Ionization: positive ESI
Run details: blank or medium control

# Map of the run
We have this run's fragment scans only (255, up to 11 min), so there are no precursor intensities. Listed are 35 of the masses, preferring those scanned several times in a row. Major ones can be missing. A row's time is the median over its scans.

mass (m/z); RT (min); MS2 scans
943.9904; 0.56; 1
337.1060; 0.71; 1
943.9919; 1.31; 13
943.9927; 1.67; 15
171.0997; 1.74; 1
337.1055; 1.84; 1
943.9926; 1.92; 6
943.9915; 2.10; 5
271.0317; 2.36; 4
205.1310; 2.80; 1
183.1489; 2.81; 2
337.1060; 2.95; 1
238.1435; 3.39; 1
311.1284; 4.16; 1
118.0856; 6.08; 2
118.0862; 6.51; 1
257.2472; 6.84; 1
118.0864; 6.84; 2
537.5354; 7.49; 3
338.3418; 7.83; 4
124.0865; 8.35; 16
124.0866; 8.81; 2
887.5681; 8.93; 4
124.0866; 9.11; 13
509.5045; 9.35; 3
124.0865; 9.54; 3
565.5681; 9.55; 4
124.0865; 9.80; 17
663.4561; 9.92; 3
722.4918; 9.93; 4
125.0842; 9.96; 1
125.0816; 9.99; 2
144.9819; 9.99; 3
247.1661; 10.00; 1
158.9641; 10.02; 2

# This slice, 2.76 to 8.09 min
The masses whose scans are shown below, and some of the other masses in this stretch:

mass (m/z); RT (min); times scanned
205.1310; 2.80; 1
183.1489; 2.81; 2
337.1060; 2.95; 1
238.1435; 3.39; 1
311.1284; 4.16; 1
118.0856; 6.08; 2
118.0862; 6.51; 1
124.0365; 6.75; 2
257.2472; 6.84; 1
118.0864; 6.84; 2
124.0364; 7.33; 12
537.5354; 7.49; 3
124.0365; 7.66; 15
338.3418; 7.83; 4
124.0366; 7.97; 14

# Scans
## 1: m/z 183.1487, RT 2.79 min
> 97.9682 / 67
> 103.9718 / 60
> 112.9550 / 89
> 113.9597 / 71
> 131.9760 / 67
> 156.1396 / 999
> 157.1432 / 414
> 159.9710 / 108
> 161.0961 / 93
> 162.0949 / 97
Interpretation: Composition C10H19N2O+; not identified further. A better scan would help confirm this.

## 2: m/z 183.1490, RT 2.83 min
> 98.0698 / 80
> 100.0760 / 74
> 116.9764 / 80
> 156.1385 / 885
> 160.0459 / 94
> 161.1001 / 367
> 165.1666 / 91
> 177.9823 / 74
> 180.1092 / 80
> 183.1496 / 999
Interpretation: C10H19N2O+; most likely C10H18N2O as [M+H]+. No structure assigned. A better scan would help confirm this. Confidence 0.75.
Fragment ions:
  m/z 100.0760 C5H10NO+ (C5H9N lost)
  m/z 156.1385 C9H18NO+ (HCN lost)
  m/z 183.1496 C10H19N2O+ (precursor)

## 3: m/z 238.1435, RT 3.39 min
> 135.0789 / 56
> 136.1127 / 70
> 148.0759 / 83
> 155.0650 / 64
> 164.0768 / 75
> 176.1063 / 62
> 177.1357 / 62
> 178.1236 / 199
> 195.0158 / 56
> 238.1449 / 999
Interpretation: Composition C13H20NO3+; not identified further. A better scan would help confirm this.

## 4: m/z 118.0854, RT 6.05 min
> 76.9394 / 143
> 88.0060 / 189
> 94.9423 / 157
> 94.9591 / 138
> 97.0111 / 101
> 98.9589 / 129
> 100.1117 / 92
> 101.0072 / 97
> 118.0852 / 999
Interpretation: Ion formula probably C5H12NO2+. A better scan would help confirm this.

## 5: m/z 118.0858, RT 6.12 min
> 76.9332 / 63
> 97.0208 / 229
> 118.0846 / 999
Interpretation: Ion formula probably C5H12NO2+. A better scan would help confirm this.

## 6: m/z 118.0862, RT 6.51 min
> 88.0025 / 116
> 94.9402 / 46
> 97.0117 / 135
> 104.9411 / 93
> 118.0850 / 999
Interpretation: Composition C5H12NO2+; not identified further.

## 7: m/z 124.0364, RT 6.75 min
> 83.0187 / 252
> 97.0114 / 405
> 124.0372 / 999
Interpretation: Ion formula probably C4H7NNaO2+. A better scan would help confirm this.

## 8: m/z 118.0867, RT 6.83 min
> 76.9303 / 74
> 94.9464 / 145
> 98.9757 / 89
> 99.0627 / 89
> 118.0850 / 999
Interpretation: Ion formula probably C5H12NO2+.

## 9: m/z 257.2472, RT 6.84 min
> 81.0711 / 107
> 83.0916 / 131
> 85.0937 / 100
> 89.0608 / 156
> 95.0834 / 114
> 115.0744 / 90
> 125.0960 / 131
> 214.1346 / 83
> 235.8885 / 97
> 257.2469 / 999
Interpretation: C16H33O2+; most likely C16H32O2 as [M+H]+. No structure assigned.

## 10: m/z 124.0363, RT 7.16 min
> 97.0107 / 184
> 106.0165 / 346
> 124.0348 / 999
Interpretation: Ion formula probably C4H7NNaO2+. A better scan would help confirm this.

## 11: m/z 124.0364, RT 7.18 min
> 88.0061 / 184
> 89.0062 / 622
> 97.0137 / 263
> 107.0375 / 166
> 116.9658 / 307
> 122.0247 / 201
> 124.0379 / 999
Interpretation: Ion formula probably C4H7NNaO2+. A better scan would help confirm this.

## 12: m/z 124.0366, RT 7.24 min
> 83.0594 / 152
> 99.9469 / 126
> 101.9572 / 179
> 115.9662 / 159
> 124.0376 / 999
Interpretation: Ion formula probably C4H7NNaO2+. A better scan would help confirm this.

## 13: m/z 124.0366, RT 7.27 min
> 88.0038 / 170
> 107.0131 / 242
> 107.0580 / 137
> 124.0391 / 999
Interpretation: Ion formula probably C6H6NO2+.

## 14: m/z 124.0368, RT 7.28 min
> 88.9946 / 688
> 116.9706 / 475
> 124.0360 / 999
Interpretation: Ion formula probably C4H7NNaO2+. A better scan would help confirm this.

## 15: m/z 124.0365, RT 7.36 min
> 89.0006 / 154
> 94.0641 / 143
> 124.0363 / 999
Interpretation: Ion formula probably C4H7NNaO2+. A better scan would help confirm this. Confidence 0.63.
Structure candidates for C4H7NO2 [M+Na]+, most likely first:
  2-aminocyclopropane-1-carboxylic acid, NC1CC1C(=O)O (0.14)
  other (0.86)

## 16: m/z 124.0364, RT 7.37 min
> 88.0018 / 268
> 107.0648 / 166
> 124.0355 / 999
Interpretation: Ion formula probably C4H7NNaO2+. A better scan would help confirm this.

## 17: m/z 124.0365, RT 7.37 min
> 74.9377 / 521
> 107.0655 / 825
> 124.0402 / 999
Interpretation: Ion formula probably C4H7NNaO2+. A better scan would help confirm this.

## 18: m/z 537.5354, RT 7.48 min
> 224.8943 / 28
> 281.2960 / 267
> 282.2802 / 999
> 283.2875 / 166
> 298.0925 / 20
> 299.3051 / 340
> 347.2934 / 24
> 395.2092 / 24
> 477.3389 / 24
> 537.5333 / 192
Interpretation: Tentatively N-[2-(hexadecanoylamino)ethyl]hexadecanamide, CCCCCCCCCCCCCCCC(=O)NCCNC(=O)CCCCCCCCCCCCCCC or a related isomer (C34H68N2O2, [M+H]+). Confidence 0.66.
Fragment ions:
  m/z 281.2960 C18H37N2+
  m/z 282.2802 C18H36NO+
  m/z 299.3051 C18H39N2O+
  m/z 537.5333 C34H69N2O2+ (precursor)

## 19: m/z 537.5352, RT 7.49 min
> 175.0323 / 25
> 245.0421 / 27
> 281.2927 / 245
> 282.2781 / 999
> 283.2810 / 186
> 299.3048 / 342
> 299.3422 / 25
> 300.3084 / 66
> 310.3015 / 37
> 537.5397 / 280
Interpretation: Tentatively N-[2-(hexadecanoylamino)ethyl]hexadecanamide, CCCCCCCCCCCCCCCC(=O)NCCNC(=O)CCCCCCCCCCCCCCC or a related isomer (C34H68N2O2, [M+H]+). Confidence 0.63. Class: Fatty Acyls. A better scan would help confirm this.
Fragment ions:
  m/z 282.2781 C18H36NO+
  m/z 299.3048 C18H39N2O+
  m/z 537.5397 C34H69N2O2+ (precursor)

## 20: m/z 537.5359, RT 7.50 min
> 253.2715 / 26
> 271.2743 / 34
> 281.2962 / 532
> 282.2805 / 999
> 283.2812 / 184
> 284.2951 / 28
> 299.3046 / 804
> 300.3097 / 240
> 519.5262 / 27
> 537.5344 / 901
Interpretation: Tentatively N-[2-(hexadecanoylamino)ethyl]hexadecanamide, CCCCCCCCCCCCCCCC(=O)NCCNC(=O)CCCCCCCCCCCCCCC or a related isomer (C34H68N2O2, [M+H]+). Confidence 0.67. Class: Fatty Acyls.
Fragment ions:
  m/z 281.2962 C18H37N2+
  m/z 282.2805 C18H36NO+
  m/z 299.3046 C18H39N2O+
  m/z 537.5344 C34H69N2O2+ (precursor)

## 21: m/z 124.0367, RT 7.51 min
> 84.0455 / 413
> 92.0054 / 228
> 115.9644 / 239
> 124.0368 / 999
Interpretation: Ion formula probably C4H7NNaO2+. A better scan would help confirm this.

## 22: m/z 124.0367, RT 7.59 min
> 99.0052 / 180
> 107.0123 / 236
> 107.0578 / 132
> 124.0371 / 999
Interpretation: Ion formula probably C4H7NNaO2+. A better scan would help confirm this.

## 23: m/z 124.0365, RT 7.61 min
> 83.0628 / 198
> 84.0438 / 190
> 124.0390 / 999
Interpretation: Ion formula probably C4H7NNaO2+. A better scan would help confirm this.

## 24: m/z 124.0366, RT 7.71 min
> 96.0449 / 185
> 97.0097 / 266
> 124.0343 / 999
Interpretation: Ion formula probably C4H7NNaO2+. A better scan would help confirm this.

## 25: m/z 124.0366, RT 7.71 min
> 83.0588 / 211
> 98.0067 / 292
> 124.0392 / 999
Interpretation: Ion formula probably C4H7NNaO2+. A better scan would help confirm this.

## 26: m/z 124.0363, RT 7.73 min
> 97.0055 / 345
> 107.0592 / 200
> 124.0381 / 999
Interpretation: Ion formula probably C4H7NNaO2+. A better scan would help confirm this.

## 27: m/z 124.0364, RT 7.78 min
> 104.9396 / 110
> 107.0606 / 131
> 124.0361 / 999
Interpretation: Ion formula probably C4H7NNaO2+. A better scan would help confirm this.

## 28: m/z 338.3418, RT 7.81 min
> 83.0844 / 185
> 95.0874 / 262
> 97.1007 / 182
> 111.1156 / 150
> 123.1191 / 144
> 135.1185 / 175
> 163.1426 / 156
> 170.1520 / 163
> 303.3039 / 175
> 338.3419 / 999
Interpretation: Composition C22H44NO+; not identified further.

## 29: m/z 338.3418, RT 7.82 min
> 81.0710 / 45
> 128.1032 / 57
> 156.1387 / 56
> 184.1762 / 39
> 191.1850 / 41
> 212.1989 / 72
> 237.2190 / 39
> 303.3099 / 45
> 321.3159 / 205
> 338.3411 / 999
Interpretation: Tentatively the lipid FA 22:1 amide (C22H43NO, [M+H]+).

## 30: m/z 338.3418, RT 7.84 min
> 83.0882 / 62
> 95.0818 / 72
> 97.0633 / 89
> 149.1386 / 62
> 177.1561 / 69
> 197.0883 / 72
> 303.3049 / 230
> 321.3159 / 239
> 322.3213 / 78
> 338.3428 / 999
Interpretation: C22H44NO+; most likely C22H43NO as [M+H]+. No structure assigned.

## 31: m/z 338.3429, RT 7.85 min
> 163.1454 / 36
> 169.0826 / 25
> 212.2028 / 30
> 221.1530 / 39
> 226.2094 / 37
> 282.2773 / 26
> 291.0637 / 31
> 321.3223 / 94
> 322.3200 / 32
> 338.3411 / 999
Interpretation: Composition C22H44NO+; not identified further. A better scan would help confirm this.

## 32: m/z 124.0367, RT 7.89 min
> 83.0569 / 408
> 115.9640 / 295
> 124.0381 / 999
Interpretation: Ion formula probably C4H7NNaO2+. A better scan would help confirm this.

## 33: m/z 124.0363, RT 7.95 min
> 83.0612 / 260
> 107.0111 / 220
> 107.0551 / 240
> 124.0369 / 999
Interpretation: Ion formula probably C4H7NNaO2+. A better scan would help confirm this.

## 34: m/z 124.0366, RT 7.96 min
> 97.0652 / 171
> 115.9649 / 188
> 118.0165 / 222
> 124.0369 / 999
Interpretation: Ion formula probably C4H7NNaO2+. A better scan would help confirm this.

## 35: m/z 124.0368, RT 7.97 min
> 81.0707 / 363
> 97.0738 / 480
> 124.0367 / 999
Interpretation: Ion formula probably C4H7NNaO2+. A better scan would help confirm this.

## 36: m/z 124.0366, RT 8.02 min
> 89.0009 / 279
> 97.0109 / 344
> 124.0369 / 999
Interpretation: Ion formula probably C4H7NNaO2+. A better scan would help confirm this.

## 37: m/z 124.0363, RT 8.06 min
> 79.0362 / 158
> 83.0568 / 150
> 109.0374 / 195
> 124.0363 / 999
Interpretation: Ion formula probably C4H7NNaO2+. A better scan would help confirm this.

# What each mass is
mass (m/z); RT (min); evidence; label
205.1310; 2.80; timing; probably [M+Na]+ of the molecule that gives 183.1489 (C10H18N2O)
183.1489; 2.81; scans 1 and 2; probably C10H18N2O [M+H]+
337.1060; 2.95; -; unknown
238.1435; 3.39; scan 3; probably C13H20NO3+
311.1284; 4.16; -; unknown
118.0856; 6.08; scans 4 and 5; tentatively C5H12NO2+
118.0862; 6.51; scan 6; probably C5H12NO2+
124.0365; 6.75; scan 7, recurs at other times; tentatively C4H7NNaO2+ (perhaps background, or a peak's tail)
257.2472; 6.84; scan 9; probably C16H32O2 [M+H]+
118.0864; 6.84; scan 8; tentatively C5H12NO2+
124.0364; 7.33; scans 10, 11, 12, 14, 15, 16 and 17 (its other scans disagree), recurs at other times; tentatively C4H7NNaO2+ (perhaps background, or a peak's tail)
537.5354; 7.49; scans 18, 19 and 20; tentatively N-[2-(hexadecanoylamino)ethyl]hexadecanamide or an isomer, C34H68N2O2 [M+H]+, usually a lab contaminant
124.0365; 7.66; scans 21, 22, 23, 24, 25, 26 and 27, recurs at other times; tentatively C4H7NNaO2+ (perhaps background, or a peak's tail)
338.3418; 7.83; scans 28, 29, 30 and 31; tentatively FA 22:1 amide, C22H43NO [M+H]+, usually a lab contaminant
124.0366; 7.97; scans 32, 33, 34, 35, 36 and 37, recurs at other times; tentatively C4H7NNaO2+ (perhaps background, or a peak's tail)

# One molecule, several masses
- At 2.81 min, 2 masses probably come from one molecule, C10H18N2O: 183.1489 [M+H]+ and 205.1310 [M+Na]+.